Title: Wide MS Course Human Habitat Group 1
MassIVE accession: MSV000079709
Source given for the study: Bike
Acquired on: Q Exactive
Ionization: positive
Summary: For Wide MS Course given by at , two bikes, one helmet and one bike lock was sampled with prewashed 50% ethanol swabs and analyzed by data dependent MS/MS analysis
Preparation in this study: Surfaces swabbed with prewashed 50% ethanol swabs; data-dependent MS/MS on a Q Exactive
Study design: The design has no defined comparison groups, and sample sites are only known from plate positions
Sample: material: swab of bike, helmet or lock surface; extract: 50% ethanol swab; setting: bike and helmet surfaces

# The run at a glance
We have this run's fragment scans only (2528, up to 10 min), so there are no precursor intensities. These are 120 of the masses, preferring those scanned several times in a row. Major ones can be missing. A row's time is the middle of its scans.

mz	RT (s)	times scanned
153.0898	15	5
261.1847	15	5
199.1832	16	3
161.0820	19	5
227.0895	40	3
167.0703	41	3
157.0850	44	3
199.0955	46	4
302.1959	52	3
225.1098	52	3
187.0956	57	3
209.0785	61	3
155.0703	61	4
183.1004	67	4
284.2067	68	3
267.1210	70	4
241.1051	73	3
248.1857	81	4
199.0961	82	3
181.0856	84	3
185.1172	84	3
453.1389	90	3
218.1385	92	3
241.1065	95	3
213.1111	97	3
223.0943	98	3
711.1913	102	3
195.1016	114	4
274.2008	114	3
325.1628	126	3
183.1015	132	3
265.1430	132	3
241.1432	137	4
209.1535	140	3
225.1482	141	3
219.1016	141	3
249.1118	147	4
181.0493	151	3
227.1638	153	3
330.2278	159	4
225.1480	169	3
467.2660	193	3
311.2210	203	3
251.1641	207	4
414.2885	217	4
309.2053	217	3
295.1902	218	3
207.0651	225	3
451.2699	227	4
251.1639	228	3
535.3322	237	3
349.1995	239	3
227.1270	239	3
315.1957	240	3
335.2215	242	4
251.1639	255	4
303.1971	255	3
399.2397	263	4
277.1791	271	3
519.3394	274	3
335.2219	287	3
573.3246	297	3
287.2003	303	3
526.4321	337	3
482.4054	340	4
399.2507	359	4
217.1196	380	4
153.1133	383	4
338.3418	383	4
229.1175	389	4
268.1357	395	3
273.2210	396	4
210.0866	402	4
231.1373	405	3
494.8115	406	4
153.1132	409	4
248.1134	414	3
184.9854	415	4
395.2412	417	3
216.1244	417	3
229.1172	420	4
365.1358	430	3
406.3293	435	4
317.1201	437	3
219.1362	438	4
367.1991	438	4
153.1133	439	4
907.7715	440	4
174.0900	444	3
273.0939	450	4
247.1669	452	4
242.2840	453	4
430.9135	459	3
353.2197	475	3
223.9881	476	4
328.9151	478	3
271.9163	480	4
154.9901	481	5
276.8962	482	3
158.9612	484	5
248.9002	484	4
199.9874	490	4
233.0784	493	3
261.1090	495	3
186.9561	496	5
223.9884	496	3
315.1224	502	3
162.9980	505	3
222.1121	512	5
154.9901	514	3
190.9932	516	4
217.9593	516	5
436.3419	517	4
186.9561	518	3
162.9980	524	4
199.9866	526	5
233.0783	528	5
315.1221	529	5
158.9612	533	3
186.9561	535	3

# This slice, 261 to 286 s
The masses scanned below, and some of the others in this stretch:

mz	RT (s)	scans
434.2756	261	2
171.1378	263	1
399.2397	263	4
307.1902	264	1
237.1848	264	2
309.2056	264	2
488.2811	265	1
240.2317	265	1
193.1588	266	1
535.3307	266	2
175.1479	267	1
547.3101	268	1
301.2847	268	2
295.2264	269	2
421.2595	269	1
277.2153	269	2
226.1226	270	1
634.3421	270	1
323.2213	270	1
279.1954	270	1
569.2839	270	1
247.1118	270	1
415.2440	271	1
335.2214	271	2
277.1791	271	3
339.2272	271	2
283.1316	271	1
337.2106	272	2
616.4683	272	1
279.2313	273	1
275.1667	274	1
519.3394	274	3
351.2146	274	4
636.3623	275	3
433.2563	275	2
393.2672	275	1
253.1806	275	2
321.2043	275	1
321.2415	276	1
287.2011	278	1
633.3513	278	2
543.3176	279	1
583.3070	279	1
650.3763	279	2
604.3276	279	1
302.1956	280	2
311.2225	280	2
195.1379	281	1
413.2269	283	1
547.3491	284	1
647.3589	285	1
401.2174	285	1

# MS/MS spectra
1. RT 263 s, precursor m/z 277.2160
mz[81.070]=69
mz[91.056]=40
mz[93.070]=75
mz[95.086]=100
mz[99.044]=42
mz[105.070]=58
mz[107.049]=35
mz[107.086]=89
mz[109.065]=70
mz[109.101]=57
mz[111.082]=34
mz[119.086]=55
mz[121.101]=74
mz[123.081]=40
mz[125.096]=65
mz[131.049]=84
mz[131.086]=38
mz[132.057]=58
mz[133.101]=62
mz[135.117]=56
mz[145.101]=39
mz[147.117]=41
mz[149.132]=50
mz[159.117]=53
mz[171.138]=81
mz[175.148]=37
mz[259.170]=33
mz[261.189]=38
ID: The ion is C18H29O2+.
Peaks:
- m/z 81.070 C6H9+
- m/z 93.070 C7H9+
- m/z 95.086 C7H11+
- m/z 99.044 C5H7O2+
- m/z 105.070 C8H9+
- m/z 107.049 C7H7O+
- m/z 107.086 C8H11+
- m/z 109.065 C7H9O+
- m/z 109.101 C8H13+
- m/z 119.086 C9H11+
- m/z 131.049 C9H7O+
- m/z 131.086 C10H11+
- m/z 132.057 C9H8O+•
- m/z 135.117 C10H15+
- m/z 145.101 C11H13+
- m/z 147.117 C11H15+
- m/z 149.132 C11H17+
- m/z 159.117 C12H15+
- m/z 171.138 C10H19O2+
- m/z 175.148 C13H19+

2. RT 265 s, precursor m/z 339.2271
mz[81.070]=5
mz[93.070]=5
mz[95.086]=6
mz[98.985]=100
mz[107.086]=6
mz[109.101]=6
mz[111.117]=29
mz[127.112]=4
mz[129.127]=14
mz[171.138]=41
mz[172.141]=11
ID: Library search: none. No confident formula. Low-mass fragments fit 171.138 C10H19O2+, 129.127 C8H17O+, 111.117 C8H15+, 109.101 C8H13+, 107.086 C8H11+, 95.086 C7H11+, 81.070 C6H9+.

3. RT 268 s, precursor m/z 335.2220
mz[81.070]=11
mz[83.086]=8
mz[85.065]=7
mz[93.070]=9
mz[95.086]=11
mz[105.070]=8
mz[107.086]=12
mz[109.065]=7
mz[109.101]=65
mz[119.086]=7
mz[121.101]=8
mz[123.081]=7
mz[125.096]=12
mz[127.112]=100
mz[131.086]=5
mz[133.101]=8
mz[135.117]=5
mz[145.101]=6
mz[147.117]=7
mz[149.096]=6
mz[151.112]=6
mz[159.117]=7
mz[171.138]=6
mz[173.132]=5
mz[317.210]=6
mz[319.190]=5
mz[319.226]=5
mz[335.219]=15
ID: The ion is C20H31O4+.
Peaks:
- m/z 81.070 C6H9+
- m/z 83.086 C6H11+
- m/z 85.065 C5H9O+
- m/z 93.070 C7H9+
- m/z 95.086 C7H11+
- m/z 105.070 C8H9+
- m/z 107.086 C8H11+
- m/z 109.065 C7H9O+
- m/z 109.101 C8H13+
- m/z 119.086 C9H11+
- m/z 127.112 C8H15O+
- m/z 131.086 C10H11+
- m/z 135.117 C10H15+
- m/z 145.101 C11H13+
- m/z 147.117 C11H15+
- m/z 151.112 C10H15O+
- m/z 159.117 C12H15+
- m/z 171.138 C10H19O2+
- m/z 173.132 C13H17+
- m/z 319.190 C19H27O4+ loss of CH4
- m/z 335.219 precursor

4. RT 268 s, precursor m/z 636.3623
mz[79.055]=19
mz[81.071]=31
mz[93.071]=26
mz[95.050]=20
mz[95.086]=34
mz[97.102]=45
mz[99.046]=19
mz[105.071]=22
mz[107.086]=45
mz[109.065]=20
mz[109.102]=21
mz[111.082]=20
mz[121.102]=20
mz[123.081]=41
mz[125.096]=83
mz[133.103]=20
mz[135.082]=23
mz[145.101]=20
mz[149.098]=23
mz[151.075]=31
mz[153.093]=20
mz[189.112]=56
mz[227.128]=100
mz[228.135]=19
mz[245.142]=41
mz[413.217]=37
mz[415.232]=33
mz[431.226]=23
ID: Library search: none. No confident formula. Low-mass fragments fit 145.101 C11H13+, 109.102 C8H13+, 109.065 C7H9O+, 107.086 C8H11+, 97.102 C7H13+, 95.086 C7H11+, 95.050 C6H7O+, 79.055 C6H7+.

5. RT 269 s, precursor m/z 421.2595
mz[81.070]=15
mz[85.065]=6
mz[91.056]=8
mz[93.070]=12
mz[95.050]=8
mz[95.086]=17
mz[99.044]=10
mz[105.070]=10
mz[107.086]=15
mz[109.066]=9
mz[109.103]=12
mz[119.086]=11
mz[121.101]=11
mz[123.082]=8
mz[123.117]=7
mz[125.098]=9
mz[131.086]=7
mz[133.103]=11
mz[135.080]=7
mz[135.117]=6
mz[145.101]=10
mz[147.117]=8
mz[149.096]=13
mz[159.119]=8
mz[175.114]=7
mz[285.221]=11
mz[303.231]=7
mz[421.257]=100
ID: The ion is C24H37O6+.
Peaks:
- m/z 81.070 C6H9+
- m/z 85.065 C5H9O+
- m/z 93.070 C7H9+
- m/z 95.050 C6H7O+
- m/z 95.086 C7H11+
- m/z 99.044 C5H7O2+
- m/z 105.070 C8H9+
- m/z 107.086 C8H11+
- m/z 119.086 C9H11+
- m/z 123.117 C9H15+
- m/z 131.086 C10H11+
- m/z 135.117 C10H15+
- m/z 145.101 C11H13+
- m/z 147.117 C11H15+
- m/z 285.221 C20H29O+
- m/z 303.231 C20H31O2+
- m/z 421.257 precursor

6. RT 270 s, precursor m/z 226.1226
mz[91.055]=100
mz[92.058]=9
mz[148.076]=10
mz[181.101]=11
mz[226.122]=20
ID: The ion is C15H16NO+.
Peaks:
- m/z 91.055 C7H7+
- m/z 148.076 C9H10NO+ loss of C6H6
- m/z 181.101 C14H13+ loss of CH3NO
- m/z 226.122 precursor

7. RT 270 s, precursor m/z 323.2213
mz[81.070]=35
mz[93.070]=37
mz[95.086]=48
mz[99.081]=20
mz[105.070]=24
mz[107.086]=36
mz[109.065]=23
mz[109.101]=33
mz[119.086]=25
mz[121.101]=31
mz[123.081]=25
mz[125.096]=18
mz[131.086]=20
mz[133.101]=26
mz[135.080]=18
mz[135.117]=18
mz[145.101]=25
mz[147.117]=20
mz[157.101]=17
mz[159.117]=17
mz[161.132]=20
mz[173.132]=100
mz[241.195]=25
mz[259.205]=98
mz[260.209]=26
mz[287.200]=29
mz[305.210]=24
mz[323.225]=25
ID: C19H31O4+; most likely C19H30O4 as [M+H]+. No structure assigned.
Peaks:
- m/z 81.070 C6H9+
- m/z 93.070 C7H9+
- m/z 95.086 C7H11+
- m/z 99.081 C6H11O+
- m/z 105.070 C8H9+
- m/z 107.086 C8H11+
- m/z 109.065 C7H9O+
- m/z 109.101 C8H13+
- m/z 119.086 C9H11+
- m/z 131.086 C10H11+
- m/z 135.117 C10H15+
- m/z 145.101 C11H13+
- m/z 147.117 C11H15+
- m/z 157.101 C12H13+
- m/z 159.117 C12H15+
- m/z 161.132 C12H17+
- m/z 173.132 C13H17+
- m/z 241.195 C18H25+
- m/z 259.205 C18H27O+ loss of CH2O2 + H2O
- m/z 287.200 C19H27O2+ loss of 2 H2O
- m/z 305.210 C19H29O3+ loss of H2O
- m/z 323.225 precursor

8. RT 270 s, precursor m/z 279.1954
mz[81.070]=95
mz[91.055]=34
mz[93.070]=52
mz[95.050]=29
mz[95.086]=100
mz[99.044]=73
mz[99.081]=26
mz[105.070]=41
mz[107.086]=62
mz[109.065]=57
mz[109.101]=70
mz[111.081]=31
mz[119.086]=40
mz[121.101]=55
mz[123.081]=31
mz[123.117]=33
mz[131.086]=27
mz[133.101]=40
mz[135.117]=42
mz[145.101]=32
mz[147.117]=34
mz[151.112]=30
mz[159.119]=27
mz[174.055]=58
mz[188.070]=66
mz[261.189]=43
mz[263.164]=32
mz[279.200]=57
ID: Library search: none. Ranked ion formulas (unconfirmed): C17H27O3+, score 0.77. Assuming C17H27O3+: peaks explained: 263.164 C16H23O3+, 151.112 C10H15O+, 147.117 C11H15+, 145.101 C11H13+, 135.117 C10H15+, 131.086 C10H11+, 123.117 C9H15+, 119.086 C9H11+, 111.081 C7H11O+, 109.101 C8H13+, 109.065 C7H9O+, 107.086 C8H11+, 105.070 C8H9+, 99.081 C6H11O+, 99.044 C5H7O2+, 95.086 C7H11+, 95.050 C6H7O+, 93.070 C7H9+, 91.055 C7H7+, 81.070 C6H9+.

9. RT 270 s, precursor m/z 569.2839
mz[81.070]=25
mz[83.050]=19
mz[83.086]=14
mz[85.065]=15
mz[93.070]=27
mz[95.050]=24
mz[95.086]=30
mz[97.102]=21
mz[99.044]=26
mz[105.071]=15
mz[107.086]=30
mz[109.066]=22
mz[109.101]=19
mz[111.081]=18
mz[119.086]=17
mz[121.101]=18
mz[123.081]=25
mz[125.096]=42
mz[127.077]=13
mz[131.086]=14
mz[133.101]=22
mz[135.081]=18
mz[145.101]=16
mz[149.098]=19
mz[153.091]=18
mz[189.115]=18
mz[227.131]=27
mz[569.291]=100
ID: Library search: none. No confident formula. Low-mass fragments fit 145.101 C11H13+, 131.086 C10H11+, 119.086 C9H11+, 111.081 C7H11O+, 109.101 C8H13+, 107.086 C8H11+, 99.044 C5H7O2+, 97.102 C7H13+, 95.086 C7H11+, 95.050 C6H7O+, 93.070 C7H9+, 85.065 C5H9O+, 83.086 C6H11+, 83.050 C5H7O+, 81.070 C6H9+.

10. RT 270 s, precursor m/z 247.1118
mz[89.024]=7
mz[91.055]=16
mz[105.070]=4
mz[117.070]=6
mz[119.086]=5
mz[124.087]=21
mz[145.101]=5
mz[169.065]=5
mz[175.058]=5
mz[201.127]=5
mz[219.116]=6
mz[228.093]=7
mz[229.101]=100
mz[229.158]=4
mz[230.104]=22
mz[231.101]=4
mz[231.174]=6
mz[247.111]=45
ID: The ion is C18H15O+.
Peaks:
- m/z 91.055 C7H7+
- m/z 105.070 C8H9+
- m/z 117.070 C9H9+
- m/z 169.065 C12H9O+ loss of C6H6
- m/z 219.116 C17H15+ loss of CO
- m/z 229.101 C18H13+ loss of H2O
- m/z 247.111 precursor

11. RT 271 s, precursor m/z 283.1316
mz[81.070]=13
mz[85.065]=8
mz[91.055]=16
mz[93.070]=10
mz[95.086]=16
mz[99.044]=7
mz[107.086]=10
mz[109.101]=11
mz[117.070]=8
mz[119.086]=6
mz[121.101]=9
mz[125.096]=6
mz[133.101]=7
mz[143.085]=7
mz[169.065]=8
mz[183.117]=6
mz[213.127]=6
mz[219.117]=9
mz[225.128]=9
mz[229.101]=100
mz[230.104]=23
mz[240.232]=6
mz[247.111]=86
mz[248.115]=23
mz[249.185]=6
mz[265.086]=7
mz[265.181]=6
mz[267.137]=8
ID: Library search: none. Ranked ion formulas (unconfirmed): C18H19O3+, score 0.24. Precursor loses 2 H2O to 247.111, 3 H2O to 229.101. Low-mass fragments fit 143.085 C11H11+, 119.086 C9H11+, 117.070 C9H9+, 109.101 C8H13+, 107.086 C8H11+, 99.044 C5H7O2+, 95.086 C7H11+, 93.070 C7H9+, 91.055 C7H7+, 85.065 C5H9O+, 81.070 C6H9+.

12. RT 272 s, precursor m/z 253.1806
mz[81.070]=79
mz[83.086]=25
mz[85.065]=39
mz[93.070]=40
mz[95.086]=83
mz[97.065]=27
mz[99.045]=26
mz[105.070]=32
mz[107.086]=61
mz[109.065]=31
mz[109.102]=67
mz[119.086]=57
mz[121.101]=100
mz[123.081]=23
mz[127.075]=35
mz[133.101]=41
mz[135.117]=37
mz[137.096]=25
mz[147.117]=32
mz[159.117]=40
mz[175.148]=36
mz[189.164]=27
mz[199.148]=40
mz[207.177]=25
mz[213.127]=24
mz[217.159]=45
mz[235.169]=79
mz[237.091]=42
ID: The ion is C15H25O3+.
Peaks:
- m/z 81.070 C6H9+
- m/z 83.086 C6H11+
- m/z 85.065 C5H9O+
- m/z 93.070 C7H9+
- m/z 95.086 C7H11+
- m/z 97.065 C6H9O+
- m/z 99.045 C5H7O2+
- m/z 105.070 C8H9+
- m/z 107.086 C8H11+
- m/z 109.065 C7H9O+
- m/z 109.102 C8H13+
- m/z 119.086 C9H11+
- m/z 127.075 C7H11O2+
- m/z 135.117 C10H15+
- m/z 137.096 C9H13O+
- m/z 147.117 C11H15+
- m/z 159.117 C12H15+
- m/z 175.148 C13H19+ loss of C2H6O3
- m/z 189.164 C14H21+ loss of CH2O2 + H2O
- m/z 199.148 C15H19+ loss of 3 H2O
- m/z 217.159 C15H21O+ loss of 2 H2O
- m/z 235.169 C15H23O2+ loss of H2O

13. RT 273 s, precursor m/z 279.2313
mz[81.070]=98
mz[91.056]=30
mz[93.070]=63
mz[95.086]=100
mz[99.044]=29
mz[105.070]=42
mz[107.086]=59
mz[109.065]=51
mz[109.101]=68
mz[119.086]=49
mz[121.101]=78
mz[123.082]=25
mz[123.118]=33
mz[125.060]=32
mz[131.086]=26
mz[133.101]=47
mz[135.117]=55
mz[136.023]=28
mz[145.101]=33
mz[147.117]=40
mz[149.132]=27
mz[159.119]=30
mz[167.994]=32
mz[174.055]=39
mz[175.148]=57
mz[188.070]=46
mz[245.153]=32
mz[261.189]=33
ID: The ion is C18H31O2+.
Peaks:
- m/z 81.070 C6H9+
- m/z 93.070 C7H9+
- m/z 95.086 C7H11+
- m/z 99.044 C5H7O2+
- m/z 105.070 C8H9+
- m/z 107.086 C8H11+
- m/z 109.065 C7H9O+
- m/z 109.101 C8H13+
- m/z 119.086 C9H11+
- m/z 125.060 C7H9O2+
- m/z 131.086 C10H11+
- m/z 135.117 C10H15+
- m/z 145.101 C11H13+
- m/z 147.117 C11H15+
- m/z 149.132 C11H17+
- m/z 175.148 C13H19+

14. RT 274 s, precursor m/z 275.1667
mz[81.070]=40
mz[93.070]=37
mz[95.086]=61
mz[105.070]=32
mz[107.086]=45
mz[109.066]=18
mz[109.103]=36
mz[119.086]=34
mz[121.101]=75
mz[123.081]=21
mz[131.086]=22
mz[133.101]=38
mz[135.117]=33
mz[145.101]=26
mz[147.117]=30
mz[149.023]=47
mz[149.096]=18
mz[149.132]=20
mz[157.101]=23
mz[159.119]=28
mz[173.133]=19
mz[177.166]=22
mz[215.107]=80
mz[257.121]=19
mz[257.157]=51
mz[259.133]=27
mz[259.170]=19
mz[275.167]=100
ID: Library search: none. No confident formula. Precursor loses H2O to 257.157. Low-mass fragments fit 95.086 C7H11+, 81.070 C6H9+.

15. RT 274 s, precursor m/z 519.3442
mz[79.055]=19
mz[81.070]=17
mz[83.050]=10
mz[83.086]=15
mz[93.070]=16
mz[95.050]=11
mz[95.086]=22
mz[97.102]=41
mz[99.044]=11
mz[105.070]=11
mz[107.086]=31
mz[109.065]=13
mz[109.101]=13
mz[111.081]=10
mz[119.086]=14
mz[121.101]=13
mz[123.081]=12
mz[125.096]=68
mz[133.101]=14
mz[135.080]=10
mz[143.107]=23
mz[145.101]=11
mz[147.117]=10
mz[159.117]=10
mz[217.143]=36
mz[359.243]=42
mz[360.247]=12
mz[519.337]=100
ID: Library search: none. Ranked ion formulas (unconfirmed): C27H52O7P+, score 0.58. If right, neutral C27H51O7P, [M+H]+. Assuming C27H52O7P+: assigned ions: 217.143 C11H21O4+, 159.117 C12H15+, 147.117 C11H15+, 145.101 C11H13+, 143.107 C8H15O2+, 119.086 C9H11+, 111.081 C7H11O+, 109.101 C8H13+, 109.065 C7H9O+, 107.086 C8H11+, 105.070 C8H9+, 99.044 C5H7O2+, 97.102 C7H13+, 95.086 C7H11+, 95.050 C6H7O+, 93.070 C7H9+, 83.086 C6H11+, 83.050 C5H7O+, 81.070 C6H9+, 79.055 C6H7+.

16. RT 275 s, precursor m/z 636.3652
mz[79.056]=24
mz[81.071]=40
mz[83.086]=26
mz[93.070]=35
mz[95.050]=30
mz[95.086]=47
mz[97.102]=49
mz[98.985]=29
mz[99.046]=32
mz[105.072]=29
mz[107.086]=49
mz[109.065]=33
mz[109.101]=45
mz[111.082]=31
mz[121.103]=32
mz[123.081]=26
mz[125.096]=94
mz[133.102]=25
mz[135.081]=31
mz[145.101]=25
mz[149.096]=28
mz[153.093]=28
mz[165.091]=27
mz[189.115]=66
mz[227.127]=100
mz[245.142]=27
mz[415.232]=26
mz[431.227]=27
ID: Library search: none. No confident formula. Low-mass fragments fit 145.101 C11H13+, 109.101 C8H13+, 109.065 C7H9O+, 107.086 C8H11+, 97.102 C7H13+, 95.086 C7H11+, 95.050 C6H7O+, 93.070 C7H9+, 83.086 C6H11+, 81.071 C6H9+.

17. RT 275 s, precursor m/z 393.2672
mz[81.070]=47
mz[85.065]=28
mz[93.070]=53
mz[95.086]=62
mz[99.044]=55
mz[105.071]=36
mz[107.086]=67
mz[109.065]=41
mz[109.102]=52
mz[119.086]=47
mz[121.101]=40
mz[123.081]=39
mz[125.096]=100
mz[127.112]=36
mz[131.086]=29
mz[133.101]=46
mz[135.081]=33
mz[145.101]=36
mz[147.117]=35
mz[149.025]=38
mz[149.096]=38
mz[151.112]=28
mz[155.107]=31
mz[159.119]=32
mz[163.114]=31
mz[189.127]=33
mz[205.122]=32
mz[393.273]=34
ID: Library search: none. Ranked ion formulas (unconfirmed): C20H41O5S+, score 0.51. If right, neutral C20H40O5S, [M+H]+. Assuming C20H41O5S+: fragments: 205.122 C13H17O2+, 189.127 C13H17O+, 155.107 C9H15O2+, 151.112 C10H15O+, 147.117 C11H15+, 145.101 C11H13+, 131.086 C10H11+, 127.112 C8H15O+, 119.086 C9H11+, 109.102 C8H13+, 109.065 C7H9O+, 107.086 C8H11+, 99.044 C5H7O2+, 95.086 C7H11+, 93.070 C7H9+, 85.065 C5H9O+, 81.070 C6H9+.

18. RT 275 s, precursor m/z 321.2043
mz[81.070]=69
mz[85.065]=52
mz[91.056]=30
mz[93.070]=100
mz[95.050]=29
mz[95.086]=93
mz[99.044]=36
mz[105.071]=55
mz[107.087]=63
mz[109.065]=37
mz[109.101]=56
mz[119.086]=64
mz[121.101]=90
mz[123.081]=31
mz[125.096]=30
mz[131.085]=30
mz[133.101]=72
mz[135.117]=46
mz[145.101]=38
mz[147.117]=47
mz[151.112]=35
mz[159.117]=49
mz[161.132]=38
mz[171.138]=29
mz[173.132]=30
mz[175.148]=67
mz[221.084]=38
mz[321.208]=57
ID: Precursor ion composition C19H29O4+; no structure assigned.
Peaks:
- m/z 81.070 C6H9+
- m/z 85.065 C5H9O+
- m/z 93.070 C7H9+
- m/z 95.050 C6H7O+
- m/z 95.086 C7H11+
- m/z 99.044 C5H7O2+
- m/z 109.065 C7H9O+
- m/z 109.101 C8H13+
- m/z 119.086 C9H11+
- m/z 131.085 C10H11+
- m/z 135.117 C10H15+
- m/z 145.101 C11H13+
- m/z 147.117 C11H15+
- m/z 151.112 C10H15O+
- m/z 159.117 C12H15+
- m/z 161.132 C12H17+
- m/z 171.138 C10H19O2+
- m/z 173.132 C13H17+
- m/z 175.148 C13H19+
- m/z 321.208 precursor

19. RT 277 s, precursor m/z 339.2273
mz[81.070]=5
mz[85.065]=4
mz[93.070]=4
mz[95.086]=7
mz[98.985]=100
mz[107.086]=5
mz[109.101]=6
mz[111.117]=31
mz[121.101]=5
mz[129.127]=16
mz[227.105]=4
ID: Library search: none. No confident formula. Low-mass fragments fit 129.127 C8H17O+, 111.117 C8H15+, 109.101 C8H13+, 95.086 C7H11+, 81.070 C6H9+.

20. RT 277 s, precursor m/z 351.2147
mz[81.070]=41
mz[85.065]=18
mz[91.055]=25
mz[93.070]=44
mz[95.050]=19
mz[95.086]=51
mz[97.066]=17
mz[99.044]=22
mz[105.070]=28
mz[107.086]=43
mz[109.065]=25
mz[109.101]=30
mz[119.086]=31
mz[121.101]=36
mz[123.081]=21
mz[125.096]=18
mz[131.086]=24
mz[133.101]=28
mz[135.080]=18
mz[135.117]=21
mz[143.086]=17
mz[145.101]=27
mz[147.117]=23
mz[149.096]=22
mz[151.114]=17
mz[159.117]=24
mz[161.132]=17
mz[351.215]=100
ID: Best ion formula, uncertain: C18H32NaO5+.
Peaks:
- m/z 81.070 C6H9+
- m/z 85.065 C5H9O+
- m/z 91.055 C7H7+
- m/z 93.070 C7H9+
- m/z 95.050 C6H7O+
- m/z 95.086 C7H11+
- m/z 99.044 C5H7O2+
- m/z 105.070 C8H9+
- m/z 107.086 C8H11+
- m/z 109.065 C7H9O+
- m/z 109.101 C8H13+
- m/z 119.086 C9H11+
- m/z 131.086 C10H11+
- m/z 135.117 C10H15+
- m/z 143.086 C11H11+
- m/z 145.101 C11H13+
- m/z 147.117 C11H15+
- m/z 159.117 C12H15+
- m/z 161.132 C12H17+
- m/z 351.215 precursor

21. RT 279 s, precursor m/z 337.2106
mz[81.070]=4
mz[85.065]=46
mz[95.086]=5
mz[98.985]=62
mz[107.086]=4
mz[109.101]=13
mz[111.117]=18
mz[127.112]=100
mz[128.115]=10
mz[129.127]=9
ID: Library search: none. No confident formula. Low-mass fragments fit 129.127 C8H17O+, 127.112 C8H15O+, 111.117 C8H15+, 109.101 C8H13+, 85.065 C5H9O+.

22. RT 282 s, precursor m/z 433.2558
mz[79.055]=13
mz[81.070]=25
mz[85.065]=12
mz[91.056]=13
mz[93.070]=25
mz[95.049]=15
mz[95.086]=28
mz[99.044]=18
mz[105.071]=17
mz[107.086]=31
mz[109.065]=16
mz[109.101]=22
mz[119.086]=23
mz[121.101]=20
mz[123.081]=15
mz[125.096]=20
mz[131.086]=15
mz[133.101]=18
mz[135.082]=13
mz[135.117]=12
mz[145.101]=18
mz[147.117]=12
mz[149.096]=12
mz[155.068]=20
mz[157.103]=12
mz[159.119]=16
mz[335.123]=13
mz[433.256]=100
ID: The ion is C25H37O6+.
Peaks:
- m/z 79.055 C6H7+
- m/z 81.070 C6H9+
- m/z 85.065 C5H9O+
- m/z 93.070 C7H9+
- m/z 95.049 C6H7O+
- m/z 95.086 C7H11+
- m/z 99.044 C5H7O2+
- m/z 107.086 C8H11+
- m/z 109.065 C7H9O+
- m/z 109.101 C8H13+
- m/z 119.086 C9H11+
- m/z 131.086 C10H11+
- m/z 135.117 C10H15+
- m/z 145.101 C11H13+
- m/z 147.117 C11H15+
- m/z 433.256 precursor

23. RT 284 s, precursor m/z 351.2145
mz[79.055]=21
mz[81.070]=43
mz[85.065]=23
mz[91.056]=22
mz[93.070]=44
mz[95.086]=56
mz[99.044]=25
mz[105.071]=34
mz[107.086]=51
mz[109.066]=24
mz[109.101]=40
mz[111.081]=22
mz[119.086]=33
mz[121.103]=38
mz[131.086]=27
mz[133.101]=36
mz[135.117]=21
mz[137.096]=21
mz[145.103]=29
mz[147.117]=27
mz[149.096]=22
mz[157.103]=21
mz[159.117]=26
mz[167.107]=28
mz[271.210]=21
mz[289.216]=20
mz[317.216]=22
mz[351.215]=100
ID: Best ion formula, uncertain: C18H32NaO5+.
Peaks:
- m/z 79.055 C6H7+
- m/z 81.070 C6H9+
- m/z 85.065 C5H9O+
- m/z 93.070 C7H9+
- m/z 95.086 C7H11+
- m/z 99.044 C5H7O2+
- m/z 107.086 C8H11+
- m/z 109.101 C8H13+
- m/z 111.081 C7H11O+
- m/z 119.086 C9H11+
- m/z 131.086 C10H11+
- m/z 135.117 C10H15+
- m/z 137.096 C9H13O+
- m/z 147.117 C11H15+
- m/z 159.117 C12H15+
- m/z 167.107 C10H15O2+
- m/z 351.215 precursor

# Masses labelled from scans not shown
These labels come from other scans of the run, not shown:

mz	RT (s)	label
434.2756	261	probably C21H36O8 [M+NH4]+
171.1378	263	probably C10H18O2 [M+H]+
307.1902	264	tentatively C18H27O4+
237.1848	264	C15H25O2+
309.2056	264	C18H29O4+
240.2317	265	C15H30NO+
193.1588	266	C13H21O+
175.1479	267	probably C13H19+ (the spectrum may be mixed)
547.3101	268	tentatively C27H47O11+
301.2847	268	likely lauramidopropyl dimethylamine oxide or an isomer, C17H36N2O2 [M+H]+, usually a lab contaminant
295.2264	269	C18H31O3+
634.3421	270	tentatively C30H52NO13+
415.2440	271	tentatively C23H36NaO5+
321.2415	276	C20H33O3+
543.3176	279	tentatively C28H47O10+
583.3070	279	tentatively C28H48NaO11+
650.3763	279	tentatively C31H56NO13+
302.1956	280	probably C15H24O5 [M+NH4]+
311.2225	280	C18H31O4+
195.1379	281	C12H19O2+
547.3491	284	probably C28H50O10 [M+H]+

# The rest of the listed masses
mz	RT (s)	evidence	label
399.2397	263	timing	probably [M+H-H2O]+ of the molecule that gives 434.2756 (C21H36O8)
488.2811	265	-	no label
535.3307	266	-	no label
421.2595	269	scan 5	C24H37O6+
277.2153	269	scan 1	C18H29O2+
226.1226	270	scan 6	C15H16NO+
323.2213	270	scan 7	probably C19H30O4 [M+H]+
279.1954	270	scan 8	no label
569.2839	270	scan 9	no label
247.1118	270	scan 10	C18H15O+
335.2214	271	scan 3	C20H31O4+
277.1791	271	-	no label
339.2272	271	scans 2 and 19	no label
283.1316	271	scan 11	no label
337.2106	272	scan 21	no label
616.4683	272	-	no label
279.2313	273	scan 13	C18H31O2+
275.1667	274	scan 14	no label
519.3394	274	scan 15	no label
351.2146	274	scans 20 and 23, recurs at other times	tentatively C18H32NaO5+ (perhaps background, or a peak's tail)
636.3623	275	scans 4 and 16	no label
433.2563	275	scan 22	C25H37O6+
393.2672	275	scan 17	no label
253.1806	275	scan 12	C15H25O3+
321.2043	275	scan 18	C19H29O4+
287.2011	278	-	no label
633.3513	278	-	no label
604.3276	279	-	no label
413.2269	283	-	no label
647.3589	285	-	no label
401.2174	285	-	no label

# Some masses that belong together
- At 261 s, 2 masses probably come from one molecule, C21H36O8: 434.2756 [M+NH4]+ and 399.2397 [M+H-H2O]+.